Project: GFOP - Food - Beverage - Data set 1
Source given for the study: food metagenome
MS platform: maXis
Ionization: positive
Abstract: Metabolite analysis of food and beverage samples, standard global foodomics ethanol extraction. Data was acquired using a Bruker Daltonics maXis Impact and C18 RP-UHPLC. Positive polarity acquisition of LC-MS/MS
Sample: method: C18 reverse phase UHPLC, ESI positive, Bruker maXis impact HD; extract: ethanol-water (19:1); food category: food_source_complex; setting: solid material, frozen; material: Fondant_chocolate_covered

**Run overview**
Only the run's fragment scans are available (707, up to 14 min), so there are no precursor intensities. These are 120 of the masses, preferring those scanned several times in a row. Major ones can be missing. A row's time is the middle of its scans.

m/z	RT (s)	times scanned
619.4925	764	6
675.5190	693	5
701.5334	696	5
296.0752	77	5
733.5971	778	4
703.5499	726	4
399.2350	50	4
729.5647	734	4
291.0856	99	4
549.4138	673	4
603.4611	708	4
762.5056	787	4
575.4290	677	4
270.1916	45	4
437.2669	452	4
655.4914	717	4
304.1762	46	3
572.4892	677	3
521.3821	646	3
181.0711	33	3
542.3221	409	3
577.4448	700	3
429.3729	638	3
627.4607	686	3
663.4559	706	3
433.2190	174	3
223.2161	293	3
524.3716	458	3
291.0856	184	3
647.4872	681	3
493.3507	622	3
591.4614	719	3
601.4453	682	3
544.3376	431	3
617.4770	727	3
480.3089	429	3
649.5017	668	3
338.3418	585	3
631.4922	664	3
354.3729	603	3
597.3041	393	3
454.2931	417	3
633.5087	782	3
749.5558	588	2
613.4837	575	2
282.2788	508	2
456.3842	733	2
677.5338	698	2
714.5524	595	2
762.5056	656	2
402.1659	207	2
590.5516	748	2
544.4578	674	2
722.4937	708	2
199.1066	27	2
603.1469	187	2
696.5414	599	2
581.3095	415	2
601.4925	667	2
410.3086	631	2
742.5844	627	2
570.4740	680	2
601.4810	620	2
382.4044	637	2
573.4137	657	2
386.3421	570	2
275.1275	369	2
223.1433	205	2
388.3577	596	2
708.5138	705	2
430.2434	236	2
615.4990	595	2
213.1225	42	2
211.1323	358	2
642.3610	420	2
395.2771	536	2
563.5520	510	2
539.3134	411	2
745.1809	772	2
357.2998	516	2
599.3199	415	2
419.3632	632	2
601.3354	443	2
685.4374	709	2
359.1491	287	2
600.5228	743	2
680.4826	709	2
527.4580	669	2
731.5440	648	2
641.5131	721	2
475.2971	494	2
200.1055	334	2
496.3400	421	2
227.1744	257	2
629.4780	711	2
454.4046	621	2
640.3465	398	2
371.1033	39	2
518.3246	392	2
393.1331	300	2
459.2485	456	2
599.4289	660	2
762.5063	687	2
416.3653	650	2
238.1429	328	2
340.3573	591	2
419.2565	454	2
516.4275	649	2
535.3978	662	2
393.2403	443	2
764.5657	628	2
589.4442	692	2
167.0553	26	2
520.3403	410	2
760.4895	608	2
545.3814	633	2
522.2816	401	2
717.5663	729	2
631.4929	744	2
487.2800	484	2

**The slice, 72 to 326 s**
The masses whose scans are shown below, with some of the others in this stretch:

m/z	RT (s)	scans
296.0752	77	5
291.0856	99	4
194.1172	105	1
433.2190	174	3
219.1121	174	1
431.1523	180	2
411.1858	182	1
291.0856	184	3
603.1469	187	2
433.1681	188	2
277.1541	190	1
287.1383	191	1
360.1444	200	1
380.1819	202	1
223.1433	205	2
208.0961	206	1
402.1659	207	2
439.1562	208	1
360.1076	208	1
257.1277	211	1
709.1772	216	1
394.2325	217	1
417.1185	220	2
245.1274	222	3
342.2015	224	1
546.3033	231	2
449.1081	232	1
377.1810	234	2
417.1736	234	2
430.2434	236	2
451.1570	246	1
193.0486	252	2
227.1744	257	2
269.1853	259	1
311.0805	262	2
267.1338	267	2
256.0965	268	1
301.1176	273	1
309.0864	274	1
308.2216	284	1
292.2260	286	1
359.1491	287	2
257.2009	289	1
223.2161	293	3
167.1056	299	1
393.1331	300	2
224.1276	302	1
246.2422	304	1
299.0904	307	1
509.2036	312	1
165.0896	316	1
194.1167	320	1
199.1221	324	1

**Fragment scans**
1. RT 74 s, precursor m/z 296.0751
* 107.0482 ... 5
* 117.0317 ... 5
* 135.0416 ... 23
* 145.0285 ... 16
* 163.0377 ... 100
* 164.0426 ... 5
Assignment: Ion formula C13H14NO7+; adduct and structure open. Estimated probability 1.00.
Annotated peaks: 107.0482 C7H7O+ | 117.0317 C8H5O+ | 163.0377 C9H7O3+

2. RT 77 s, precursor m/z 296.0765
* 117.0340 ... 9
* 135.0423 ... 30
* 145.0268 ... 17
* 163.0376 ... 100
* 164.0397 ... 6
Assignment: Ion formula C13H14NO7+; adduct and structure open. Estimated probability 1.00.
Annotated peaks: 135.0423 C8H7O2+ | 145.0268 C9H5O2+ | 163.0376 C9H7O3+

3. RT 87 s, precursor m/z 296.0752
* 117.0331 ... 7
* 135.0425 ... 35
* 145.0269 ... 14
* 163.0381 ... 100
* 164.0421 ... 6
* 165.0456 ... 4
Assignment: Ion formula C13H14NO7+; adduct and structure open. Estimated probability 1.00.
Annotated peaks: 117.0331 C8H5O+ | 135.0425 C8H7O2+ | 145.0269 C9H5O2+ | 163.0381 C9H7O3+

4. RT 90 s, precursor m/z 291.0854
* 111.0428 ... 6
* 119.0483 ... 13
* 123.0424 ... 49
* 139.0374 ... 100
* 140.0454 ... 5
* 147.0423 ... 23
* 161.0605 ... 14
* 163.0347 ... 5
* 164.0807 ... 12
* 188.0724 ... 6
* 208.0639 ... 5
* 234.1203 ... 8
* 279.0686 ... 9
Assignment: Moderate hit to epicatechin, C1c2c(O)cc(O)cc2OC(c2ccc(O)c(O)c2)C1O; C15H14O6 as [M+H]+. The formula is firmer than the structure. Could also be 3`,4,4`,5,7-Pentahydroxyflavan (Oc1cc(O)c2c(c1)OC(c1ccc(O)c(O)c1)CC2O).
Annotated peaks: 111.0428 C6H7O2+ | 119.0483 C8H7O+ | 123.0424 C7H7O2+ | 139.0374 C7H7O3+ | 147.0423 C9H7O2+

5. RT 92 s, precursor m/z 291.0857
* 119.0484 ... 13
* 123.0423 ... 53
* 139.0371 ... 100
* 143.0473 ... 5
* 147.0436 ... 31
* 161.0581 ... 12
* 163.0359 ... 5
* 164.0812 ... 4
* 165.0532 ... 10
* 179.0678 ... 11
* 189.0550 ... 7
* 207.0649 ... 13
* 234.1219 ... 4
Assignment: Putatively epicatechin (C15H14O6, [M+H]+): Oc1cc(O)c2c(c1)OC(c1ccc(O)c(O)c1)C(O)C2 The isomer 3`,4,4`,5,7-Pentahydroxyflavan (Oc1cc(O)c2c(c1)OC(c1ccc(O)c(O)c1)CC2O) fits about as well.
Annotated peaks: 119.0484 C8H7O+ | 123.0423 C7H7O2+ | 139.0371 C7H7O3+ | 147.0436 C9H7O2+ | 161.0581 C10H9O2+ | 165.0532 C9H9O3+ | 179.0678 C10H11O3+

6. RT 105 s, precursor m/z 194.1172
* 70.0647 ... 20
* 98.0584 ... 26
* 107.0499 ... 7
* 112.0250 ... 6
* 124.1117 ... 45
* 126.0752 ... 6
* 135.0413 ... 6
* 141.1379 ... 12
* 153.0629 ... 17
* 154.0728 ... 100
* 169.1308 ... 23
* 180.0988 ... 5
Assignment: Ion formula probably C11H16NO2+. This spectrum alone may not be enough to confirm it. Much of the strong signal is not assigned to this ion.

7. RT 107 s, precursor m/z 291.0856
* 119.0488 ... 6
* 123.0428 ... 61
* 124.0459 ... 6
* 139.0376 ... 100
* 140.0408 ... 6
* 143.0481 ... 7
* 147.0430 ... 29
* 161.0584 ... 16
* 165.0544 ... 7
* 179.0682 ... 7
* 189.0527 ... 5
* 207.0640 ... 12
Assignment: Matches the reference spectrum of epicatechin. Formula C15H14O6, ion [M+H]+, structure Oc1cc(O)c2c(c1)OC(c1ccc(O)c(O)c1)C(O)C2. The isomer 3`,4,4`,5,7-Pentahydroxyflavan (Oc1cc(O)c2c(c1)OC(c1ccc(O)c(O)c1)CC2O) fits about as well.
Annotated peaks: 119.0488 C8H7O+ | 123.0428 C7H7O2+ | 139.0376 C7H7O3+ | 143.0481 C10H7O+ | 147.0430 C9H7O2+ | 161.0584 C10H9O2+ | 179.0682 C10H11O3+ | 189.0527 C11H9O3+ | 207.0640 C11H11O4+

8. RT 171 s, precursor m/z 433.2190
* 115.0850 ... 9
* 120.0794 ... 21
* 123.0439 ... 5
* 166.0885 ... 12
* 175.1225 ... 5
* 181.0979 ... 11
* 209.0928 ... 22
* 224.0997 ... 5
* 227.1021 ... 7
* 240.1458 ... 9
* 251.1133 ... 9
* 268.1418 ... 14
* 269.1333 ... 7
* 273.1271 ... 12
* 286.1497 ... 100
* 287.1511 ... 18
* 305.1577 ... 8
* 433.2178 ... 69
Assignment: Likely formula C20H28N6O5 ([M+H]+, ion C20H29N6O5+). Estimated probability 0.96. Likely class: Polypeptides.
Annotated peaks: 115.0850 C5H11N2O+ | 120.0794 C8H10N+ | 123.0439 C7H7O2+ | 175.1225 C11H15N2+ | 209.0928 C13H11N3+• | 268.1418 C16H18N3O+ | 269.1333 C10H17N6O3+ | 273.1271 C9H17N6O4+ | 305.1577 C15H21N4O3+ | 433.2178 precursor
Ranked candidates: N=C(N)NCCCC(NC(=O)C1CCC(=O)N1)C(=O)NC(Cc1ccccc1)C(=O)O as [M+H]+ (in silico): 14% | Glu-Arg-Phe, NC(N)=NCCCC(NC(=O)C(N)CCC(=O)O)C(=O)NC(Cc1ccccc1)C(=O)O as [M+H-H2O]+: 4% | not listed: 82%

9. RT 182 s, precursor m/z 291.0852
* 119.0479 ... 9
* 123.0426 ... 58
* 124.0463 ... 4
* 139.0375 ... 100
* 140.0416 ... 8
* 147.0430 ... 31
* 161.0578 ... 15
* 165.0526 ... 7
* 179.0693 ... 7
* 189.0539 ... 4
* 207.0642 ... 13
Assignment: [M+H]+, C15H14O6, Oc1cc(O)c2c(c1)OC(c1ccc(O)c(O)c1)C(O)C2, epicatechin [level 2] The isomer 3`,4,4`,5,7-Pentahydroxyflavan (Oc1cc(O)c2c(c1)OC(c1ccc(O)c(O)c1)CC2O) fits about as well.
Annotated peaks: 119.0479 C8H7O+ | 123.0426 C7H7O2+ | 139.0375 C7H7O3+ | 147.0430 C9H7O2+ | 161.0578 C10H9O2+ | 165.0526 C9H9O3+ | 179.0693 C10H11O3+ | 189.0539 C11H9O3+ | 207.0642 C11H11O4+

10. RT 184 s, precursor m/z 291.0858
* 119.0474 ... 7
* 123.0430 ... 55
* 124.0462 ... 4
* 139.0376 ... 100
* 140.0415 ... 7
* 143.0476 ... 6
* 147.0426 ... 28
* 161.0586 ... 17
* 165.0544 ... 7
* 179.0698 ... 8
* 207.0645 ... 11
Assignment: C15H14O6, seen as [M+H]+. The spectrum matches epicatechin, Oc1cc(O)c2c(c1)OC(c1ccc(O)c(O)c1)C(O)C2 (MSI level 2). Alternative with the same formula: 3`,4,4`,5,7-Pentahydroxyflavan (Oc1cc(O)c2c(c1)OC(c1ccc(O)c(O)c1)CC2O).
Annotated peaks: 119.0474 C8H7O+ | 123.0430 C7H7O2+ | 139.0376 C7H7O3+ | 143.0476 C10H7O+ | 147.0426 C9H7O2+ | 161.0586 C10H9O2+ | 179.0698 C10H11O3+ | 207.0645 C11H11O4+

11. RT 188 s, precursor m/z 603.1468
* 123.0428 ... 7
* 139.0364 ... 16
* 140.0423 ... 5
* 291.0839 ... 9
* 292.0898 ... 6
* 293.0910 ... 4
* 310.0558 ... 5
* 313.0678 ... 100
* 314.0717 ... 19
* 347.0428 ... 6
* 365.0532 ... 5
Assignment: Appears at about the same time as scan 9, and the two masses fit one molecule, C15H14O6, as [M+H]+ there and [2M+Na]+ here. That would make the ion C30H28NaO12+.
Annotated peaks: 123.0428 C7H7O2+ | 139.0364 C5H8NaO3+ | 291.0839 C15H15O6+ | 293.0910 C20H14NaO+ | 313.0678 C17H13O6+

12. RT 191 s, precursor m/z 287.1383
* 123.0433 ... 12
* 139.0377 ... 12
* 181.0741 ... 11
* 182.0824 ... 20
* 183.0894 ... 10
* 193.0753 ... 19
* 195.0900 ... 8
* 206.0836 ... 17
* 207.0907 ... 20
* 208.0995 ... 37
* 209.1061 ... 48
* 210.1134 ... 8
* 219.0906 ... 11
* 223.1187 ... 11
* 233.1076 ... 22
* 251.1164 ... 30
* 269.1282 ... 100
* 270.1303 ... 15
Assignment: Likely formula C16H18N2O3 ([M+H]+, ion C16H19N2O3+). Estimated probability 1.00.
Annotated peaks: 123.0433 C7H7O2+ | 139.0377 C7H7O3+ | 181.0741 C12H9N2+ | 182.0824 C12H10N2+• | 183.0894 C12H11N2+ | 193.0753 C13H9N2+ | 195.0900 C13H11N2+ | 207.0907 C14H11N2+ | 209.1061 C14H13N2+ | 219.0906 C15H11N2+ | 223.1187 C12H17NO3+• | 251.1164 C16H15N2O+
Ranked candidates for C16H18N2O3 [M+H]+: 5-(9H-pyrido[3,4-b]indol-1-yl)pentane-1,2,5-triol, OCC(O)CCC(O)c1nccc2c1[nH]c1ccccc12 (in silico): 7% | CC(C(O)CO)C(O)c1nccc2c1[nH]c1ccccc12 (in silico): 5% | OCC(O)C(O)CCc1nccc2c1[nH]c1ccccc12 (in silico): 3% | not listed: 85%

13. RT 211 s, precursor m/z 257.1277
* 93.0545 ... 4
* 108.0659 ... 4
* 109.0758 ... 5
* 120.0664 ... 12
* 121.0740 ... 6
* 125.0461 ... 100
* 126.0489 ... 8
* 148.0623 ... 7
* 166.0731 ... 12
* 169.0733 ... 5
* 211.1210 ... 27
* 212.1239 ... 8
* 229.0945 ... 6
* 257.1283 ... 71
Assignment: Precursor loses CH2O2 to 211.1210. Candidate ion formulas, none certain: C15H17N2O2+ 0.89. Top candidate: [M+H]+ of C15H16N2O2. If C15H17N2O2+: fragment formulas: 229.0945 C13H13N2O2+, 211.1210 C14H15N2+, 121.0740 C7H9N2+, 109.0758 C6H9N2+.

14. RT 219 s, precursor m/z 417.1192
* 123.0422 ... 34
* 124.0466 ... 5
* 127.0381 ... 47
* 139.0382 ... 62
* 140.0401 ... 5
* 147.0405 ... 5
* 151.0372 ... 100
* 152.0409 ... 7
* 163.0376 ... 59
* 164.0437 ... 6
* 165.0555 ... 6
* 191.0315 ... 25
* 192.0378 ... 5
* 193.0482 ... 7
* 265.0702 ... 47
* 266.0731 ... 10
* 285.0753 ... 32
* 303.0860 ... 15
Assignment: Ion formula probably C21H21O9+. Estimated probability 0.66.
Annotated peaks: 123.0422 C7H7O2+ | 127.0381 C6H7O3+ | 139.0382 C7H7O3+ | 151.0372 C8H7O3+ | 163.0376 C9H7O3+ | 191.0315 C10H7O4+ | 193.0482 C10H9O4+ | 265.0702 C13H13O6+

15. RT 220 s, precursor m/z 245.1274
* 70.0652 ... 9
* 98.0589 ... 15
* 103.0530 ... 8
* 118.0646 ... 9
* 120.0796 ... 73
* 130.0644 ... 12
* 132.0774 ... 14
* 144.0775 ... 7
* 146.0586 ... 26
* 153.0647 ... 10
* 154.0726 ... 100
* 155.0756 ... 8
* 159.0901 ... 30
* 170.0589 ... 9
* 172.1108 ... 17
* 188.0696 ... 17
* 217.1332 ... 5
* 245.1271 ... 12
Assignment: Ion formula C14H17N2O2+; adduct and structure open. Estimated probability 1.00. Likely class: Carboxylic acids and derivatives.
Annotated peaks: 70.0652 C4H8N+ | 98.0589 C5H8NO+ | 103.0530 C8H7+ | 118.0646 C8H8N+ | 120.0796 C8H10N+ | 130.0644 C9H8N+ | 146.0586 C9H8NO+ | 153.0647 C7H9N2O2+ | 154.0726 C7H10N2O2+• | 159.0901 C10H11N2+ | 170.0589 C11H8NO+ | 172.1108 C12H14N+ | 188.0696 C11H10NO2+ | 245.1271 precursor

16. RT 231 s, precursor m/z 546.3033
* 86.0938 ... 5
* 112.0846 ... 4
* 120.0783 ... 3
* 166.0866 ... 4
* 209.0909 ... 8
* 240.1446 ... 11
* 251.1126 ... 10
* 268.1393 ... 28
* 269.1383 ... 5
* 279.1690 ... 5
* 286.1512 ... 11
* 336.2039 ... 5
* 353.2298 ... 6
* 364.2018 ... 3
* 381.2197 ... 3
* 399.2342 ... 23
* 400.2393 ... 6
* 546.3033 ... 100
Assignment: Unassigned.

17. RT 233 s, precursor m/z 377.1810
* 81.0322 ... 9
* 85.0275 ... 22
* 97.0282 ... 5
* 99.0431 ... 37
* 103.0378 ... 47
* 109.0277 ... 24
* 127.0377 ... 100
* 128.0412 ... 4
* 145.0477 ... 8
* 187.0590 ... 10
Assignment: Ion formula C17H29O9+; adduct and structure open. Estimated probability 0.93.
Annotated peaks: 81.0322 C5H5O+ | 85.0275 C4H5O2+ | 97.0282 C5H5O2+ | 99.0431 C5H7O2+ | 103.0378 C4H7O3+ | 109.0277 C6H5O2+ | 127.0377 C6H7O3+ | 145.0477 C6H9O4+ | 187.0590 C8H11O5+
Ranked candidates for C17H30O10 [M+H-H2O]+: CCCC(C)OC1OC(COC(=O)CC(C)(O)CC(=O)O)C(O)C(O)C1O: 11% | not listed: 89%

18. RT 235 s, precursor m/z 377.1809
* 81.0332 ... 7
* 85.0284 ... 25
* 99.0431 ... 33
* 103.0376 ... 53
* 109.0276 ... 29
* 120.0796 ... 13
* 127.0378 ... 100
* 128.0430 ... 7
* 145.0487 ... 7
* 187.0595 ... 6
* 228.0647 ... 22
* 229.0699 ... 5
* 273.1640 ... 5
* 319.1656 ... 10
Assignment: Low-mass fragments fit 120.0796 C8H10N+, 103.0376 C4H7O3+, 85.0284 C4H5O2+, 81.0332 C5H5O+.

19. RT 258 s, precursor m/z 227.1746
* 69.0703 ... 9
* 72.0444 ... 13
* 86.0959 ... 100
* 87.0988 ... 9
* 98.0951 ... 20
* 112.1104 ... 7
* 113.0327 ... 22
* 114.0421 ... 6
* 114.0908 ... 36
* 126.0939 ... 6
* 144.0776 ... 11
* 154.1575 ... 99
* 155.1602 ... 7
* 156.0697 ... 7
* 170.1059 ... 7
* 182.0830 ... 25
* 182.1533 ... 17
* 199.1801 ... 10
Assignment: Ion formula C12H23N2O2+; adduct and structure open. Estimated probability 1.00.
Annotated peaks: 69.0703 C5H9+ | 72.0444 C3H6NO+ | 86.0959 C5H12N+ | 98.0951 C6H12N+ | 112.1104 C7H14N+ | 113.0327 C4H5N2O2+ | 114.0908 C6H12NO+ | 154.1575 C10H20N+ | 182.1533 C11H20NO+ | 199.1801 C11H23N2O+

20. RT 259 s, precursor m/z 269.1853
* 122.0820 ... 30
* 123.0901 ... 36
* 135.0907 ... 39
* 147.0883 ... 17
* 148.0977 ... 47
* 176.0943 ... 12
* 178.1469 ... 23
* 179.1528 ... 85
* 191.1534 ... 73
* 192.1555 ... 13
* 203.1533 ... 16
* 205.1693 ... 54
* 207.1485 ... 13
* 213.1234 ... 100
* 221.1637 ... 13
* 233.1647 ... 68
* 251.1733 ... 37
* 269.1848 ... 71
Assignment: Likely formula C14H24N2O3 ([M+H]+, ion C14H25N2O3+). Estimated probability 0.99.
Annotated peaks: 122.0820 C7H10N2+• | 123.0901 C7H11N2+ | 135.0907 C8H11N2+ | 148.0977 C9H12N2+• | 179.1528 C11H19N2+ | 191.1534 C12H19N2+ | 203.1533 C13H19N2+ | 205.1693 C13H21N2+ | 207.1485 C12H19N2O+ | 221.1637 C13H21N2O+ | 251.1733 C14H23N2O2+ | 269.1848 precursor

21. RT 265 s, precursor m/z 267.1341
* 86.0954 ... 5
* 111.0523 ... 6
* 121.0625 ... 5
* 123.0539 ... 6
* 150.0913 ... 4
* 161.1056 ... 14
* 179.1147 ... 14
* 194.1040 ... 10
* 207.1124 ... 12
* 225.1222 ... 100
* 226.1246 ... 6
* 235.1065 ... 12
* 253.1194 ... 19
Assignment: Likely formula C13H18N2O4 ([M+H]+, ion C13H19N2O4+). Estimated probability 0.96. Likely class: Carboxylic acids and derivatives.
Annotated peaks: 86.0954 C5H12N+ | 123.0539 C6H7N2O+ | 161.1056 C10H13N2+ | 207.1124 C11H15N2O2+ | 225.1222 C11H17N2O3+ | 235.1065 C12H15N2O3+
Ranked candidates for C13H18N2O4 [M+H]+: COC(=O)c1cc(NC(CC(C)C)C(=O)O)ccn1: 20% | COC(=O)c1ccc(NC(CC(C)C)C(=O)O)cn1 (in silico): 17% | not listed: 63%

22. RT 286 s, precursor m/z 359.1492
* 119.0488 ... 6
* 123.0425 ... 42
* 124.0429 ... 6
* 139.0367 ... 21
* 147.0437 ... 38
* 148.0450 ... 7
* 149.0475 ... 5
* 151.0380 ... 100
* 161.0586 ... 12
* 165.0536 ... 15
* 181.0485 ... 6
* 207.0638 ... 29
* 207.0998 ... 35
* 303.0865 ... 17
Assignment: Likely formula C20H22O6 ([M+H]+, ion C20H23O6+). Estimated probability 0.95.
Annotated peaks: 119.0488 C8H7O+ | 123.0425 C7H7O2+ | 139.0367 C7H7O3+ | 147.0437 C9H7O2+ | 151.0380 C8H7O3+ | 161.0586 C10H9O2+ | 165.0536 C9H9O3+ | 181.0485 C9H9O4+ | 207.0638 C11H11O4+ | 207.0998 C12H15O3+
Ranked candidates for C20H22O6 [M+H]+: 8-Prenylcatechin, CC(C)=CCc1c(O)cc(O)c2c1OC(c1ccc(O)c(O)c1)C(O)C2: 8% | 6-Prenylcatechin, CC(C)=CCc1c(O)cc2c(c1O)CC(O)C(c1ccc(O)c(O)c1)O2: 4% | not listed: 88%

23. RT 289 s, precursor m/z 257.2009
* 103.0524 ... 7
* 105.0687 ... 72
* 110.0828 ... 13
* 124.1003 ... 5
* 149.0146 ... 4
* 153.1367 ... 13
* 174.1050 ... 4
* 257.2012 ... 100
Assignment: Candidate ion formulas, none certain: C17H25N2+ 0.90. Top candidate: [M+H]+ of C17H24N2. If C17H25N2+: peaks explained: 153.1367 C9H17N2+, 105.0687 C8H9+, 103.0524 C8H7+.

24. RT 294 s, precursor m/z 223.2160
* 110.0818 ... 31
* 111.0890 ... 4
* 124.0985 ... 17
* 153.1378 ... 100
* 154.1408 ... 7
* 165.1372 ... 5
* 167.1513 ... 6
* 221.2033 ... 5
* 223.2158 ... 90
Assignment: Likely formula C14H26N2 ([M+H]+, ion C14H27N2+). Estimated probability 0.91.
Annotated peaks: 153.1378 C9H17N2+ | 165.1372 C10H17N2+ | 223.2158 precursor

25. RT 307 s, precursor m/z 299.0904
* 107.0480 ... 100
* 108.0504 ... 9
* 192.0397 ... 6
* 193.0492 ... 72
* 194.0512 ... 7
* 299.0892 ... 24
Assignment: Candidate ion formulas, none certain: C12H16ClN4O3+ 0.09.

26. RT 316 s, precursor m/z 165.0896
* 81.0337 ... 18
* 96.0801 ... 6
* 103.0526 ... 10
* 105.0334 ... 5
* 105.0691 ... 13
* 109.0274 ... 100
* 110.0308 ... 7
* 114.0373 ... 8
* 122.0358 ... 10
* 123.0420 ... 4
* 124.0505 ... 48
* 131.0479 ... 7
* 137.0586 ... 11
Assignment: Ion formula C10H13O2+; adduct and structure open. Estimated probability 1.00.
Annotated peaks: 81.0337 C5H5O+ | 103.0526 C8H7+ | 105.0334 C7H5O+ | 105.0691 C8H9+ | 109.0274 C6H5O2+ | 124.0505 C7H8O2+• | 131.0479 C9H7O+ | 137.0586 C8H9O2+

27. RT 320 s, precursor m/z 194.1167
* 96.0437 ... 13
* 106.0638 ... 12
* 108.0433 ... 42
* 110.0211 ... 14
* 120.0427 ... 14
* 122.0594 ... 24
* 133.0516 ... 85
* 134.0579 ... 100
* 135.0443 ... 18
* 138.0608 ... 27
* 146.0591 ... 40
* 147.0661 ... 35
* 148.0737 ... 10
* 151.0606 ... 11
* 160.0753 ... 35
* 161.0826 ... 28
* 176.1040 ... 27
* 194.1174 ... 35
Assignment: Likely formula C11H15NO2 ([M+H]+, ion C11H16NO2+). Estimated probability 0.99.
Annotated peaks: 96.0437 C5H6NO+ | 106.0638 C7H8N+ | 108.0433 C6H6NO+ | 120.0427 C7H6NO+ | 122.0594 C7H8NO+ | 133.0516 C8H7NO+• | 134.0579 C8H8NO+ | 146.0591 C9H8NO+ | 147.0661 C9H9NO+• | 148.0737 C9H10NO+ | 151.0606 C8H9NO2+• | 160.0753 C10H10NO+ | 161.0826 C10H11NO+• | 194.1174 precursor

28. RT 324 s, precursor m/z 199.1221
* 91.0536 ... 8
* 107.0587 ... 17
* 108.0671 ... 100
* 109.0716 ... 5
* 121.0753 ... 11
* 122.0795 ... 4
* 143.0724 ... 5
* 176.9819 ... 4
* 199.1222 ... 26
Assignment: Likely formula C13H14N2 ([M+H]+, ion C13H15N2+). Estimated probability 0.99.
Annotated peaks: 91.0536 C7H7+ | 107.0587 C6H7N2+ | 108.0671 C6H8N2+• | 121.0753 C7H9N2+ | 199.1222 precursor

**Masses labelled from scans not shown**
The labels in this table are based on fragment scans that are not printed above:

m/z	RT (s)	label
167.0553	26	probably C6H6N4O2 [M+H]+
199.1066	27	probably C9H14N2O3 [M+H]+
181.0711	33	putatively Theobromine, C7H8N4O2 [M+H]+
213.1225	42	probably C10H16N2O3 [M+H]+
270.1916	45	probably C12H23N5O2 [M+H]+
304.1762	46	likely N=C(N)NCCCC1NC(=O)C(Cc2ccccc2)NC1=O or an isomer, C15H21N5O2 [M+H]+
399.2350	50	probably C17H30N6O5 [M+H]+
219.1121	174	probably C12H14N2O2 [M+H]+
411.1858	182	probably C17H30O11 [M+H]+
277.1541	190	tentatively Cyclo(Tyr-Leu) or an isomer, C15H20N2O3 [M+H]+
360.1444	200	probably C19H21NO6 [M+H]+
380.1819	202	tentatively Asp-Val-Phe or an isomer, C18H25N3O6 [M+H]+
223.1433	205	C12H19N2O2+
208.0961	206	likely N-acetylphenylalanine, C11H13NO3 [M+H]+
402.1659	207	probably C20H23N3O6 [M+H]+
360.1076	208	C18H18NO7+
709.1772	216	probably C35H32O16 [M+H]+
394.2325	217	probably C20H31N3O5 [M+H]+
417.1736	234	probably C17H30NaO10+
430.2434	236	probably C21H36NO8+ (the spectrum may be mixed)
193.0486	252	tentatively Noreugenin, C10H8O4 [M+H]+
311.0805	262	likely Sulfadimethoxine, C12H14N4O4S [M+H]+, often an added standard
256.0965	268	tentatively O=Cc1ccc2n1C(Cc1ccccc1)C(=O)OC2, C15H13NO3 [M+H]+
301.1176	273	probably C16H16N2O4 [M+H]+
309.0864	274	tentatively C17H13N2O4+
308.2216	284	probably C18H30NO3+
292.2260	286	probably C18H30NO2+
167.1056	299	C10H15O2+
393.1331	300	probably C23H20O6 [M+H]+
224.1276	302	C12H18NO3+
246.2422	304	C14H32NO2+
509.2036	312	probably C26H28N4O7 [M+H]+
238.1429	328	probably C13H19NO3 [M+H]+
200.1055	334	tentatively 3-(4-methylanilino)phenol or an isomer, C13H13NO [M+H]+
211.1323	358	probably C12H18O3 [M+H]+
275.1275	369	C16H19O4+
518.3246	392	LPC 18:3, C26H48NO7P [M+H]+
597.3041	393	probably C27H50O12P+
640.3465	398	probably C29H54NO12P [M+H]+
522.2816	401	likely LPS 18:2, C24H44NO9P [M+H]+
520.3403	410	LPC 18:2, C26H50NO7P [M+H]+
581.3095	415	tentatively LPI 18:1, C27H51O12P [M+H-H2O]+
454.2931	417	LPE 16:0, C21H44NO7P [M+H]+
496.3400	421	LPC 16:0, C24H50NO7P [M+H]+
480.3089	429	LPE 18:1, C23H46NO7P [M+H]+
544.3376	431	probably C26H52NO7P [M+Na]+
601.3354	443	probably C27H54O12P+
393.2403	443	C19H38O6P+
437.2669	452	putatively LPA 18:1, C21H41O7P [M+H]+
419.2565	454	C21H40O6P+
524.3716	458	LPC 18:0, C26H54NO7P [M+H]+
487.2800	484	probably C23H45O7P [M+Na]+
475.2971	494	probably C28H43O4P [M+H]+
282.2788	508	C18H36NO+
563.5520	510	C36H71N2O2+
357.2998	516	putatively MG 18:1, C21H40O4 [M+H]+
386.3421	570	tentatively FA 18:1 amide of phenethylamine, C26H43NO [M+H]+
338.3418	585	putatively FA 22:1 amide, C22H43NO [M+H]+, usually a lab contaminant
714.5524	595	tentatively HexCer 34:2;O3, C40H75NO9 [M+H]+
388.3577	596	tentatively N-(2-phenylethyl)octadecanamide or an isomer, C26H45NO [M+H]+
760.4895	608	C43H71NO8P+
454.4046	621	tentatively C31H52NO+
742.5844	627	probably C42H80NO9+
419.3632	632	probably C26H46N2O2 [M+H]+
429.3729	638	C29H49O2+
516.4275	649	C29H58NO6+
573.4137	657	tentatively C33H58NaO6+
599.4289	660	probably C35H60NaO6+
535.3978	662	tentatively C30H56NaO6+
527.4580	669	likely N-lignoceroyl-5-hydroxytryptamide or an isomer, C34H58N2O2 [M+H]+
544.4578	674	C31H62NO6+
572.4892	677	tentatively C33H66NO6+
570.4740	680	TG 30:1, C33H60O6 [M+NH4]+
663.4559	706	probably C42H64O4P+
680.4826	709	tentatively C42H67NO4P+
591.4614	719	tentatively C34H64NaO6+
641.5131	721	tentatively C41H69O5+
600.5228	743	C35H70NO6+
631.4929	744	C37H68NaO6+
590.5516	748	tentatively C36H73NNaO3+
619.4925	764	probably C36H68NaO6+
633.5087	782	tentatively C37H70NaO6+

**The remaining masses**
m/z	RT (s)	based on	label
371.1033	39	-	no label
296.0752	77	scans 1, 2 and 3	C13H14NO7+
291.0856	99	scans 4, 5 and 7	putatively epicatechin or an isomer, C15H14O6 [M+H]+
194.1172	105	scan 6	tentatively C11H16NO2+ (the spectrum may be mixed)
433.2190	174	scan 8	probably C20H28N6O5 [M+H]+
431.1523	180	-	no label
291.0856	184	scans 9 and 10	putatively epicatechin or an isomer, C15H14O6 [M+H]+
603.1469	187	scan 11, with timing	probably [2M+Na]+ of the molecule that gives 291.0856 (putatively epicatechin or an isomer)
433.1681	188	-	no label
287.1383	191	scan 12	probably C16H18N2O3 [M+H]+
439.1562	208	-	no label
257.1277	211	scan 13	no label
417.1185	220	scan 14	tentatively C21H21O9+
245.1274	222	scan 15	C14H17N2O2+
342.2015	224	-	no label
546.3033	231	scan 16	no label
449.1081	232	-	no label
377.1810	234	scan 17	C17H29O9+
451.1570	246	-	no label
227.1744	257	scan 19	C12H23N2O2+
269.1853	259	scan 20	probably C14H24N2O3 [M+H]+
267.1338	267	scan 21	probably C13H18N2O4 [M+H]+
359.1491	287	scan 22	probably C20H22O6 [M+H]+
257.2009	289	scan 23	no label
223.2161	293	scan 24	probably C14H26N2 [M+H]+
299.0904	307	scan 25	no label
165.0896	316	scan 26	C10H13O2+
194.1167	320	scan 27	probably C11H15NO2 [M+H]+
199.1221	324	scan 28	probably C13H14N2 [M+H]+
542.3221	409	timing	probably [M+Na]+ of the molecule that gives 520.3403 (LPC 18:2)
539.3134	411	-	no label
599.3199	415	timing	probably [M+H]+ of the molecule that gives 581.3095 (tentatively LPI 18:1)
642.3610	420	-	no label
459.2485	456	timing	probably [M+Na]+ of the molecule that gives 437.2669 (putatively LPA 18:1)
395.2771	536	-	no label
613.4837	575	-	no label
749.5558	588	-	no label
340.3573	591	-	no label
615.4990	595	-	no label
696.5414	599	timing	probably [M+H-H2O]+ of the molecule that gives 714.5524 (tentatively HexCer 34:2;O3)
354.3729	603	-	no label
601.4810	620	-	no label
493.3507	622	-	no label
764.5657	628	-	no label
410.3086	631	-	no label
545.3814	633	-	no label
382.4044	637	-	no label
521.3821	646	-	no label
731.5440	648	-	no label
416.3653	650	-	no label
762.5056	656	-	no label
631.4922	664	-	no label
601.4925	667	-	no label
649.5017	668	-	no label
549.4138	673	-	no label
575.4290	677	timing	probably [M+Na]+ of the molecule that gives 570.4740 (TG 30:1)
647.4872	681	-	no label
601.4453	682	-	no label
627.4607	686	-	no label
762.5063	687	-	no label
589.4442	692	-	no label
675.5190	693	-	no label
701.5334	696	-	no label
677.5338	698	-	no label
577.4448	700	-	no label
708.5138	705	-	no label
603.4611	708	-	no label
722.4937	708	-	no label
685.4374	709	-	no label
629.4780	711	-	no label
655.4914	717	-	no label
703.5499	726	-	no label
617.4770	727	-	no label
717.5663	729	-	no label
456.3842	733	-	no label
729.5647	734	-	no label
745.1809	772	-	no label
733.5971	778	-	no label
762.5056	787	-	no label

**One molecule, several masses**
- At 184 s, 2 masses probably come from one molecule, putatively epicatechin or an isomer (C15H14O6): 291.0856 [M+H]+ and 603.1469 [2M+Na]+.
- At 410 s, 2 masses probably come from one molecule, LPC 18:2 (C26H50NO7P): 520.3403 [M+H]+ and 542.3221 [M+Na]+.
- At 415 s, 2 masses probably come from one molecule, tentatively LPI 18:1 (C27H51O12P): 581.3095 [M+H-H2O]+ and 599.3199 [M+H]+.
- At 452 s, 2 masses probably come from one molecule, putatively LPA 18:1 (C21H41O7P): 437.2669 [M+H]+ and 459.2485 [M+Na]+.
- At 595 s, 2 masses probably come from one molecule, tentatively HexCer 34:2;O3 (C40H75NO9): 714.5524 [M+H]+ and 696.5414 [M+H-H2O]+.
- At 680 s, 2 masses probably come from one molecule, TG 30:1 (C33H60O6): 570.4740 [M+NH4]+ and 575.4290 [M+Na]+.